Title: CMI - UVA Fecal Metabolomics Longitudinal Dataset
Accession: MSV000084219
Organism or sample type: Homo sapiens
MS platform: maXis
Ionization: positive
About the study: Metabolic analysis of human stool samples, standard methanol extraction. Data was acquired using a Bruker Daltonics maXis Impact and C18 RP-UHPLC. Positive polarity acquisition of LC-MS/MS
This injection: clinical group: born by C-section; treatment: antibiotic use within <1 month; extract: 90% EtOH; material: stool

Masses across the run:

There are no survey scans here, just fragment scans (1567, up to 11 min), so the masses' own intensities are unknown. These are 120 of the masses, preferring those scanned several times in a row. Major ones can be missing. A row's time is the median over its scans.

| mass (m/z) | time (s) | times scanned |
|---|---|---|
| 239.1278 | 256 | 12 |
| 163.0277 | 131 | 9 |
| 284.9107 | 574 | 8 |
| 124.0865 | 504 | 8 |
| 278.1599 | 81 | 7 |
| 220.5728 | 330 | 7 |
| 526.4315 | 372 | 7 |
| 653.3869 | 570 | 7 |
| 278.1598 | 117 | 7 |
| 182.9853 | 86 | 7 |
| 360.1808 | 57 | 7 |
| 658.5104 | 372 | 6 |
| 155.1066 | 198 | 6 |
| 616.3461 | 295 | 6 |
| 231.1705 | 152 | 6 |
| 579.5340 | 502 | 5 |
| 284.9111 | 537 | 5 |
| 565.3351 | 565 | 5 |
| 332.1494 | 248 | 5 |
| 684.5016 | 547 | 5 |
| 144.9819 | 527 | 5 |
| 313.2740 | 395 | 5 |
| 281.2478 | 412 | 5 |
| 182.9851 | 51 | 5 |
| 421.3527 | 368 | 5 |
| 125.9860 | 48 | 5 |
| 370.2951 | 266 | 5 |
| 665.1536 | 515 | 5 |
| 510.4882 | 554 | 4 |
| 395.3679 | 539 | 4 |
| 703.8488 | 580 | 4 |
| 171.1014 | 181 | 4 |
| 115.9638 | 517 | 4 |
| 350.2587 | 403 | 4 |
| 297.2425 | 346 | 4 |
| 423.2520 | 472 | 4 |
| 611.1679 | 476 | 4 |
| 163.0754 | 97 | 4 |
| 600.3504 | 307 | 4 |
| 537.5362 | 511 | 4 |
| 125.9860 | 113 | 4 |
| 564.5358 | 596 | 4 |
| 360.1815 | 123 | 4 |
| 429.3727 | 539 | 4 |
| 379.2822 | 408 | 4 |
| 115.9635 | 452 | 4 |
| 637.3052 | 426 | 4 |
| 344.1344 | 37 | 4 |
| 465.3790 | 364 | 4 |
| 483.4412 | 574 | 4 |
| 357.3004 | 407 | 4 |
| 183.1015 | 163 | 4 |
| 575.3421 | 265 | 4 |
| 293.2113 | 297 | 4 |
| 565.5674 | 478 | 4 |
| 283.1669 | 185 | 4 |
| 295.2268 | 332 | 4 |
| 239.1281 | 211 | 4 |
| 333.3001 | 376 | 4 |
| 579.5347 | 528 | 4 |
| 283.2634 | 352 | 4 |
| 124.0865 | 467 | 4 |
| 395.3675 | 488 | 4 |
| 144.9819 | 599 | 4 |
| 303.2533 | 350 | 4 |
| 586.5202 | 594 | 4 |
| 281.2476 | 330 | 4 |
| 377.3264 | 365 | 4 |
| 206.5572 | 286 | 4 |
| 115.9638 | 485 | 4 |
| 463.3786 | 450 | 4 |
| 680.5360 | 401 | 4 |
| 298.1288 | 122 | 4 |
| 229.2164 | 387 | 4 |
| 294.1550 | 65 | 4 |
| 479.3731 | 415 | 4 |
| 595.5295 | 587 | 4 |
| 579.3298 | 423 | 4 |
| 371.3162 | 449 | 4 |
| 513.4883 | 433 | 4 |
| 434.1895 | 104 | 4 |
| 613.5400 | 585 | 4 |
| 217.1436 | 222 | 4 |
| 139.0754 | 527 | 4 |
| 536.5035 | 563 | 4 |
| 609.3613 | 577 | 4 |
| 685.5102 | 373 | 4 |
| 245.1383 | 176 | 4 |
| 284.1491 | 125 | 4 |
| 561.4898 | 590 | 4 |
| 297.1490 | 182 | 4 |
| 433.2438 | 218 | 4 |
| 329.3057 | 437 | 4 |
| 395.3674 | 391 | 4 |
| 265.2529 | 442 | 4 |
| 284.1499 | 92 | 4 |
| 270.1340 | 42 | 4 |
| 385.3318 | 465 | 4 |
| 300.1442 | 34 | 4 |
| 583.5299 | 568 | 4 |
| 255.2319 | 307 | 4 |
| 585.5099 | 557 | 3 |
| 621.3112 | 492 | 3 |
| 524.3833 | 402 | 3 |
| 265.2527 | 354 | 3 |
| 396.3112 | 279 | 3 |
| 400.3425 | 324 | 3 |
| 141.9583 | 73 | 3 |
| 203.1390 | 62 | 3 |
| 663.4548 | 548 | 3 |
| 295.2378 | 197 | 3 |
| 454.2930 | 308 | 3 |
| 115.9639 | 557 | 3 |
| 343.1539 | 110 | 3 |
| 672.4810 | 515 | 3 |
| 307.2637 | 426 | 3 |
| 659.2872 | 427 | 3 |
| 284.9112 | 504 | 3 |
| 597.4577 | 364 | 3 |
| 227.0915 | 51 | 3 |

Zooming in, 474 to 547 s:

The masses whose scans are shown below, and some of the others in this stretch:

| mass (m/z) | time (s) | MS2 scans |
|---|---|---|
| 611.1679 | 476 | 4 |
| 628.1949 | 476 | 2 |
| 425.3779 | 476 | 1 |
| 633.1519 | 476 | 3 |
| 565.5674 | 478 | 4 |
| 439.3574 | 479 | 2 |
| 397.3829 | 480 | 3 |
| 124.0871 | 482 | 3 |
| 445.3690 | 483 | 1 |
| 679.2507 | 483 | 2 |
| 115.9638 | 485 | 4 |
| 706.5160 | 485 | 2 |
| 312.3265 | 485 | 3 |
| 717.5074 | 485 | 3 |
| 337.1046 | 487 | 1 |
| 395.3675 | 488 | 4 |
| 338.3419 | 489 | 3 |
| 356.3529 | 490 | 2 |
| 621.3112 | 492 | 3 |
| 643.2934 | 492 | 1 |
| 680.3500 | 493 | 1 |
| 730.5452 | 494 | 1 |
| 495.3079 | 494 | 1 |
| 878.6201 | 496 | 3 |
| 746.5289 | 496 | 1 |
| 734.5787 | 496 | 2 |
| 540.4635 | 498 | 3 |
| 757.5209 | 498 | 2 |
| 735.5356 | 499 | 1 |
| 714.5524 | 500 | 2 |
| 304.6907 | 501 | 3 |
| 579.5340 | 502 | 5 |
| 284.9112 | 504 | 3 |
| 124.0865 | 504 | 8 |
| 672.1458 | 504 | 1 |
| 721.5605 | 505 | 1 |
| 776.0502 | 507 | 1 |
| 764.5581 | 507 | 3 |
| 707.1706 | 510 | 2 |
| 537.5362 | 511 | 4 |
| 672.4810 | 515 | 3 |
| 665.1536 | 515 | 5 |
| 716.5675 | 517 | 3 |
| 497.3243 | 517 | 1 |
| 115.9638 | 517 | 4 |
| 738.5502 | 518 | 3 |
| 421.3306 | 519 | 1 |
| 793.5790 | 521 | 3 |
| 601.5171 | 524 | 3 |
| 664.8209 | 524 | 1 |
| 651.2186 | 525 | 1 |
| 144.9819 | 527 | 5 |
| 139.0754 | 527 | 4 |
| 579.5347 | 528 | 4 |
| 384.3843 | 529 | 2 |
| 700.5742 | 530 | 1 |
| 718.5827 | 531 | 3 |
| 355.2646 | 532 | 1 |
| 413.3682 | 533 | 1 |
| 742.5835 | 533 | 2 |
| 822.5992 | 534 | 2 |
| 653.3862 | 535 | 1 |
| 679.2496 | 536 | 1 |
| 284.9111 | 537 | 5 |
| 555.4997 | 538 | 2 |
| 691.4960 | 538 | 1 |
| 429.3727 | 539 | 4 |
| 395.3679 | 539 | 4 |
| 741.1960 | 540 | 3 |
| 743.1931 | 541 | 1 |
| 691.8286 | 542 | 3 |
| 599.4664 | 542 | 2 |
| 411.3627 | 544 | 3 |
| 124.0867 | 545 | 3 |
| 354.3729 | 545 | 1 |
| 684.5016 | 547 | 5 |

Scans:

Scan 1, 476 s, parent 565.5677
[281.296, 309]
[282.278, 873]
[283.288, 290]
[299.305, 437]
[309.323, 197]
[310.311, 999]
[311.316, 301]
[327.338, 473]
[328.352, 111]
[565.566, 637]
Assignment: Likely N-[2-(hexadecanoylamino)ethyl]octadecanamide, CCCCCCCCCCCCCCCCCC(=O)NCCNC(=O)CCCCCCCCCCCCCCC or a close isomer (C36H72N2O2, [M+H]+). (p = 0.72). Likely class: Fatty Acyls. This scan alone may not settle the call.
Peak formulas, by exact mass:
  282.278 C18H36NO+
  299.305 C18H39N2O+
  310.311 C20H40NO+
  565.566 C36H73N2O2+ precursor

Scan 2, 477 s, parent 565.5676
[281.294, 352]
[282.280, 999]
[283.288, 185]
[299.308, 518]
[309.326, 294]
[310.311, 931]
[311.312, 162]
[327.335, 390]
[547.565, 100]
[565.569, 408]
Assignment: The ion is C36H73N2O2+. This scan alone may not settle the call.

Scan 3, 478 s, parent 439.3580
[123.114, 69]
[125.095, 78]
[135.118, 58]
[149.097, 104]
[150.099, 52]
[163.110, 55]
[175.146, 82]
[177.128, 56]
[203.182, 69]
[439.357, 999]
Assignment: The ion is C30H47O2+. This scan alone may not settle the call.

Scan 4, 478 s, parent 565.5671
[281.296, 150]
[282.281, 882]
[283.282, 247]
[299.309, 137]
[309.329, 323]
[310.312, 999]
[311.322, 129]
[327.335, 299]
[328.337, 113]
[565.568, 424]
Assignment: The ion is C36H73N2O2+. This scan alone may not settle the call.

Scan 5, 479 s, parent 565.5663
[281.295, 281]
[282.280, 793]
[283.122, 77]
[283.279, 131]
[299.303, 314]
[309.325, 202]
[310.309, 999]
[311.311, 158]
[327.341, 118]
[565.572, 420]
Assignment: The ion is C36H73N2O2+. This scan alone may not settle the call.

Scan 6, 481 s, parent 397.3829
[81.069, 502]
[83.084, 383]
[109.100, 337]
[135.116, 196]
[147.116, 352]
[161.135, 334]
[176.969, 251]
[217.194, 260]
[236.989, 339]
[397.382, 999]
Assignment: The ion is C29H49+.

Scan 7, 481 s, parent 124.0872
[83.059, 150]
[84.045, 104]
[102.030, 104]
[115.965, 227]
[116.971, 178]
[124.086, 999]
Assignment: The ion is C6H10N3+. This scan alone may not settle the call.

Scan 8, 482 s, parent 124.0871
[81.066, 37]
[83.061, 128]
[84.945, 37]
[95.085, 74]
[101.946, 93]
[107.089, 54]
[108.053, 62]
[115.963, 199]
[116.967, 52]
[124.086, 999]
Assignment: The ion is C6H10N3+. This scan alone may not settle the call.

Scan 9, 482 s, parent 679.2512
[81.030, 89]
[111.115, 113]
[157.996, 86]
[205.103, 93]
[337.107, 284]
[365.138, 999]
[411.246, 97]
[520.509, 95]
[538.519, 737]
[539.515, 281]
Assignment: Ion formula probably C36H35N6O8+. (p = 0.55)

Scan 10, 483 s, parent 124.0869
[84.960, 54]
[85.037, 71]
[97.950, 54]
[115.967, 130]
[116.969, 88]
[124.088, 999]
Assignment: The ion is C6H10N3+. This scan alone may not settle the call.

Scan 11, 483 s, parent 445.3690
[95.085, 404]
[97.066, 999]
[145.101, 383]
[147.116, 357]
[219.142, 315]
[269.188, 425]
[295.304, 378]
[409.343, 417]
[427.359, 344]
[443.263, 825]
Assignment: Ion formula probably C29H49O3+. This scan alone may not settle the call.

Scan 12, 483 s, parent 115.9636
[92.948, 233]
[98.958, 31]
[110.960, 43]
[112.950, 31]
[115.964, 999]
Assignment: Likely inorganic or metal-containing ion. (p = 0.65)

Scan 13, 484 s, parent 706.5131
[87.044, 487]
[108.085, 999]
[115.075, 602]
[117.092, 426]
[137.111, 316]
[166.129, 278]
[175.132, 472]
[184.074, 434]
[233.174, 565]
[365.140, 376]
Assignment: Low-mass fragments fit 115.075 C6H11O2+, 87.044 C4H7O2+.

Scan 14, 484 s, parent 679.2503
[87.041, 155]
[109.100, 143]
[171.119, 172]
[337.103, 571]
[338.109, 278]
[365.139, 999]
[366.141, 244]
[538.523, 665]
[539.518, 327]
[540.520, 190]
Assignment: Unassigned.

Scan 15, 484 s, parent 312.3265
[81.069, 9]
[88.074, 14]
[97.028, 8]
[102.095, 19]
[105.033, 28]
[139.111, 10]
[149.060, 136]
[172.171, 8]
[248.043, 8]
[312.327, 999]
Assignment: Low-mass fragments fit 97.028 C5H5O2+.

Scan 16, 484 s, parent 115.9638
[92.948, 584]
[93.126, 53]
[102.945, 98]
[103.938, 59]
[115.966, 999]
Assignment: Likely inorganic or metal-containing ion. (p = 0.65)

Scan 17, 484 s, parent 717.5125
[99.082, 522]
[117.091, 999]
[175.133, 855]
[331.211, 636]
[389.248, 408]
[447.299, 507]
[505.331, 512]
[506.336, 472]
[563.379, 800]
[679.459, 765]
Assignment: Low-mass fragments fit 117.091 C6H13O2+.

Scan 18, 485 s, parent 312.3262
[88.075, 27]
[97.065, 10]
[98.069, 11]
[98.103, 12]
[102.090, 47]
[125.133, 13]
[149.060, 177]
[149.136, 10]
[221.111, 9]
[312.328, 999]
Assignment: Low-mass fragments fit 97.065 C6H9O+, 88.075 C4H10NO+.

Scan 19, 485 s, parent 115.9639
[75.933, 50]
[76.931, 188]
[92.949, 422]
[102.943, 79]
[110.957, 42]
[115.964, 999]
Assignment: Likely inorganic or metal-containing ion. (p = 0.80)

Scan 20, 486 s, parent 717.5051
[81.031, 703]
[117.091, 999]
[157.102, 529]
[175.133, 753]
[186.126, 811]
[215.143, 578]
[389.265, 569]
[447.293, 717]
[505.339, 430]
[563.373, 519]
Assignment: Low-mass fragments fit 117.091 C6H13O2+.

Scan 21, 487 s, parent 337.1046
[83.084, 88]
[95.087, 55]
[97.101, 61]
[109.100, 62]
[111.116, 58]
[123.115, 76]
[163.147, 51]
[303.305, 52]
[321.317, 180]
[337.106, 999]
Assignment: Ion formula probably C18H18NaO5+.

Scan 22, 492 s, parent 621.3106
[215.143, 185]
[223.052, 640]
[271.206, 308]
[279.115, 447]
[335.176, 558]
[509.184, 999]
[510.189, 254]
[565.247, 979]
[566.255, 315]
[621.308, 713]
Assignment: Likely formula C33H50O7P2 ([M+H]+, ion C33H51O7P2+). This scan alone may not settle the call. (p = 0.89).
Peak formulas, by exact mass:
  215.143 C15H19O+
  223.052 C11H12O3P+
  335.176 C19H28O3P+
  509.184 C25H35O7P2+
  565.247 C29H43O7P2+
  566.255 C29H44O7P2+•
  621.308 C33H51O7P2+ precursor

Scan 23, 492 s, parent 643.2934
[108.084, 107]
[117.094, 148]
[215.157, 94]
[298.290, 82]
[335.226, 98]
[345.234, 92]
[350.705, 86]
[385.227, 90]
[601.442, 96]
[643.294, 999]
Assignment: Appears at about the same time as scan 22, and the two masses fit one molecule, C33H50O7P2, as [M+H]+ there and [M+Na]+ here. So this ion is probably C33H50NaO7P2+.

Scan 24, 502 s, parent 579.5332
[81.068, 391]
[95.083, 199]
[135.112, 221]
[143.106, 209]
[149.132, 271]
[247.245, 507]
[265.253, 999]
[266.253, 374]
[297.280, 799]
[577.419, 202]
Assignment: Ion formula probably C37H71O4+. This scan alone may not settle the call. Some main peaks are unassigned, so the spectrum may be mixed.

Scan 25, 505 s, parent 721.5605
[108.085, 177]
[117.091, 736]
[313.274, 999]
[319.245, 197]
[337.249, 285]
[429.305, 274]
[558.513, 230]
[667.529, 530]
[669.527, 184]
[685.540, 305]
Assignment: Ion formula probably C43H77O8+. (p = 0.80).
Peak formulas, by exact mass:
  117.091 C6H13O2+
  313.274 C19H37O3+
  558.513 C41H66+•
  667.529 C43H71O5+
  669.527 C39H73O8+
  685.540 C43H73O6+

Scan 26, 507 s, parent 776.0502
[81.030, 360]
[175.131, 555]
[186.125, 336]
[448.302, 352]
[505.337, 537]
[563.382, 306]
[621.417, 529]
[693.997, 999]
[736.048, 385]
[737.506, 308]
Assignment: Unknown.

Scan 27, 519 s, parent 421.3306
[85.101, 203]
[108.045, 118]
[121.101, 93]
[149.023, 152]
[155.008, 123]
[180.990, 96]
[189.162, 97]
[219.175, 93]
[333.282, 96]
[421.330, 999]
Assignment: Ion formula probably C26H45O4+.

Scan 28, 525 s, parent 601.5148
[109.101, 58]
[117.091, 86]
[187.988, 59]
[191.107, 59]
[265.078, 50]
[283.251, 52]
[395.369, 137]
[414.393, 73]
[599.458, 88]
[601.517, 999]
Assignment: Ion formula probably C37H70NaO4+. Another ion of the same compound would help confirm this.

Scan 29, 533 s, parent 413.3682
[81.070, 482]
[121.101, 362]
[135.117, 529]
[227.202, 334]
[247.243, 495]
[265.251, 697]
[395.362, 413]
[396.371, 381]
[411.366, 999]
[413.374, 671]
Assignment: Low-mass fragments fit 135.117 C10H15+, 121.101 C9H13+.

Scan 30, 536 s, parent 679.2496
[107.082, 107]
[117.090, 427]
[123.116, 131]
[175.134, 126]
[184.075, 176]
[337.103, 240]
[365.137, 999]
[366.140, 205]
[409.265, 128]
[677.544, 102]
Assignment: Low-mass fragments fit 123.116 C9H15+.

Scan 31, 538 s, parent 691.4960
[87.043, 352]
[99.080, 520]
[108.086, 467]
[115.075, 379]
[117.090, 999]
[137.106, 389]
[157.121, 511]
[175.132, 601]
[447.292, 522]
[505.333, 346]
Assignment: Low-mass fragments fit 99.080 C6H11O+.

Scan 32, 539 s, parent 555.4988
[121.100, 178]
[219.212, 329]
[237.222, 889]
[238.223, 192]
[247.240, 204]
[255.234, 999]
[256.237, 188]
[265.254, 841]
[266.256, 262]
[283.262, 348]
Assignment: Ion formula probably C34H67O5+. This scan alone may not settle the call.

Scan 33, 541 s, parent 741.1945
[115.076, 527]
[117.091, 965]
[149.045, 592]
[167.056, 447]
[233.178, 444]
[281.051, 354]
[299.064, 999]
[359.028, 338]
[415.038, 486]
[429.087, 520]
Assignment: Low-mass fragments fit 167.056 C6H7N4O2+, 117.091 C6H13O2+.

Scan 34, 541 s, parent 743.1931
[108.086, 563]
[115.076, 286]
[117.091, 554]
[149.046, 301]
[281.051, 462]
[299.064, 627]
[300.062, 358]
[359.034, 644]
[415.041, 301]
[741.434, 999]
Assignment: Low-mass fragments fit 117.091 C6H13O2+.

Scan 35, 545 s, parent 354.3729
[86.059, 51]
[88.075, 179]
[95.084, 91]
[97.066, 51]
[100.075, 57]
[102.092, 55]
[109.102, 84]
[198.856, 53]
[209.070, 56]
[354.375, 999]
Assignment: Low-mass fragments fit 88.075 C4H10NO+.

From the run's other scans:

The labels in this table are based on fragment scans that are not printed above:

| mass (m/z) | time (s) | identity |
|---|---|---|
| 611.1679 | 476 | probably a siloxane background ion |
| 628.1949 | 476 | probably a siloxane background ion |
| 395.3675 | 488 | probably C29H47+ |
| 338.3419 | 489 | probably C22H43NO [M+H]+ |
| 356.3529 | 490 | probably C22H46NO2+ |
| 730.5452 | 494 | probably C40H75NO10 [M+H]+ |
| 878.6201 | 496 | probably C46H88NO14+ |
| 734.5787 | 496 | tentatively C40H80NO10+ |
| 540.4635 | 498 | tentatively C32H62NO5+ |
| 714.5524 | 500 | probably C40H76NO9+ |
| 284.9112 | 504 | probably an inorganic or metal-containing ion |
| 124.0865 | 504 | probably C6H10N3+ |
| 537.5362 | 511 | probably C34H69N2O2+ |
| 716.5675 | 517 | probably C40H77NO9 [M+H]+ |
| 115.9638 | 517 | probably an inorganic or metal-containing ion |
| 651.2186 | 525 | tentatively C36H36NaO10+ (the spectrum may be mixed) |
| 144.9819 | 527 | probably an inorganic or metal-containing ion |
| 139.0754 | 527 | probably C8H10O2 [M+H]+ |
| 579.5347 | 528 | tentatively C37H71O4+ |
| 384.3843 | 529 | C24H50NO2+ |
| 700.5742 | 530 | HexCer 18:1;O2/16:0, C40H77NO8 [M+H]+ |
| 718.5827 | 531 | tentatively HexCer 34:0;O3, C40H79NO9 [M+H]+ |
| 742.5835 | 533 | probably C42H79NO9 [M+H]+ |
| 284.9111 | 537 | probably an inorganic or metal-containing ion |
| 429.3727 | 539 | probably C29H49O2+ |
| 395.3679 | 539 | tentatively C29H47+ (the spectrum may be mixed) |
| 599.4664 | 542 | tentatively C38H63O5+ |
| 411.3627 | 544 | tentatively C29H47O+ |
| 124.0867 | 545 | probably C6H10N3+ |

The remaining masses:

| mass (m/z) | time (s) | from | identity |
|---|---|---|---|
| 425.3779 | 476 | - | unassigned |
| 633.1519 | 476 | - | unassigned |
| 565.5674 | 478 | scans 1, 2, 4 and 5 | likely N-[2-(hexadecanoylamino)ethyl]octadecanamide or an isomer, C36H72N2O2 [M+H]+, usually a lab contaminant |
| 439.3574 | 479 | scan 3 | probably C30H47O2+ |
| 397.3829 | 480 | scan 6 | probably C29H49+ |
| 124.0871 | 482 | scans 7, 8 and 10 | probably C6H10N3+ |
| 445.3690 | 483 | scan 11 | tentatively C29H49O3+ |
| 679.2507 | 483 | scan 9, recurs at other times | tentatively C36H35N6O8+ (perhaps background, or a peak's tail) |
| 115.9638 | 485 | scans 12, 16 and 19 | probably an inorganic or metal-containing ion |
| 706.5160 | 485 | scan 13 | unassigned |
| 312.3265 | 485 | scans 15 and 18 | unassigned |
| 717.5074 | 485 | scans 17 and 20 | unassigned |
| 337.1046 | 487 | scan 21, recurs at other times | tentatively C18H18NaO5+ (perhaps background, or a peak's tail) |
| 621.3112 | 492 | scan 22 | probably C33H50O7P2 [M+H]+ |
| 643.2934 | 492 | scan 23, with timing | probably [M+Na]+ of the molecule that gives 621.3112 (C33H50O7P2) |
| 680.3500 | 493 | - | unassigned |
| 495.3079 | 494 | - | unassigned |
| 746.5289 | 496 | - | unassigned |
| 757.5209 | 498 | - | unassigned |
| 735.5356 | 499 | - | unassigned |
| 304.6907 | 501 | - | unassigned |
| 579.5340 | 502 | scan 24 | tentatively C37H71O4+ (the spectrum may be mixed) |
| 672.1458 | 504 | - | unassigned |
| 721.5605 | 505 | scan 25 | tentatively C43H77O8+ |
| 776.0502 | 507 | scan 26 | unassigned |
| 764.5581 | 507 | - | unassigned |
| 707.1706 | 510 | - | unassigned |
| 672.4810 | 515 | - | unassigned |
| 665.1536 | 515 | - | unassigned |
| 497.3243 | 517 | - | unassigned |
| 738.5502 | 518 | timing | probably [M+Na]+ of the molecule that gives 716.5675 (C40H77NO9) |
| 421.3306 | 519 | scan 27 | tentatively C26H45O4+ |
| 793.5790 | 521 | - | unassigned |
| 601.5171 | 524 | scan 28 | tentatively C37H70NaO4+ |
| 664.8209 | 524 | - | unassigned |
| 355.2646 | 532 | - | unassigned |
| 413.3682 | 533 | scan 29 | unassigned |
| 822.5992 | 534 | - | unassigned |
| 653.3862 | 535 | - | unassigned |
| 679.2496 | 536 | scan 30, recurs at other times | unassigned (perhaps background, or a peak's tail) |
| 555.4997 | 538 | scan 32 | tentatively C34H67O5+ |
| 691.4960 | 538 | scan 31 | unassigned |
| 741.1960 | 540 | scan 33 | unassigned |
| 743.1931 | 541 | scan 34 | unassigned |
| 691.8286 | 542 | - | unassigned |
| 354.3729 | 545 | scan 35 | unassigned |
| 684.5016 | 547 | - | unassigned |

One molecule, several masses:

- At 492 s, 2 masses probably come from one molecule, C33H50O7P2: 621.3112 [M+H]+ and 643.2934 [M+Na]+.
- At 517 s, 2 masses probably come from one molecule, C40H77NO9: 716.5675 [M+H]+ and 738.5502 [M+Na]+.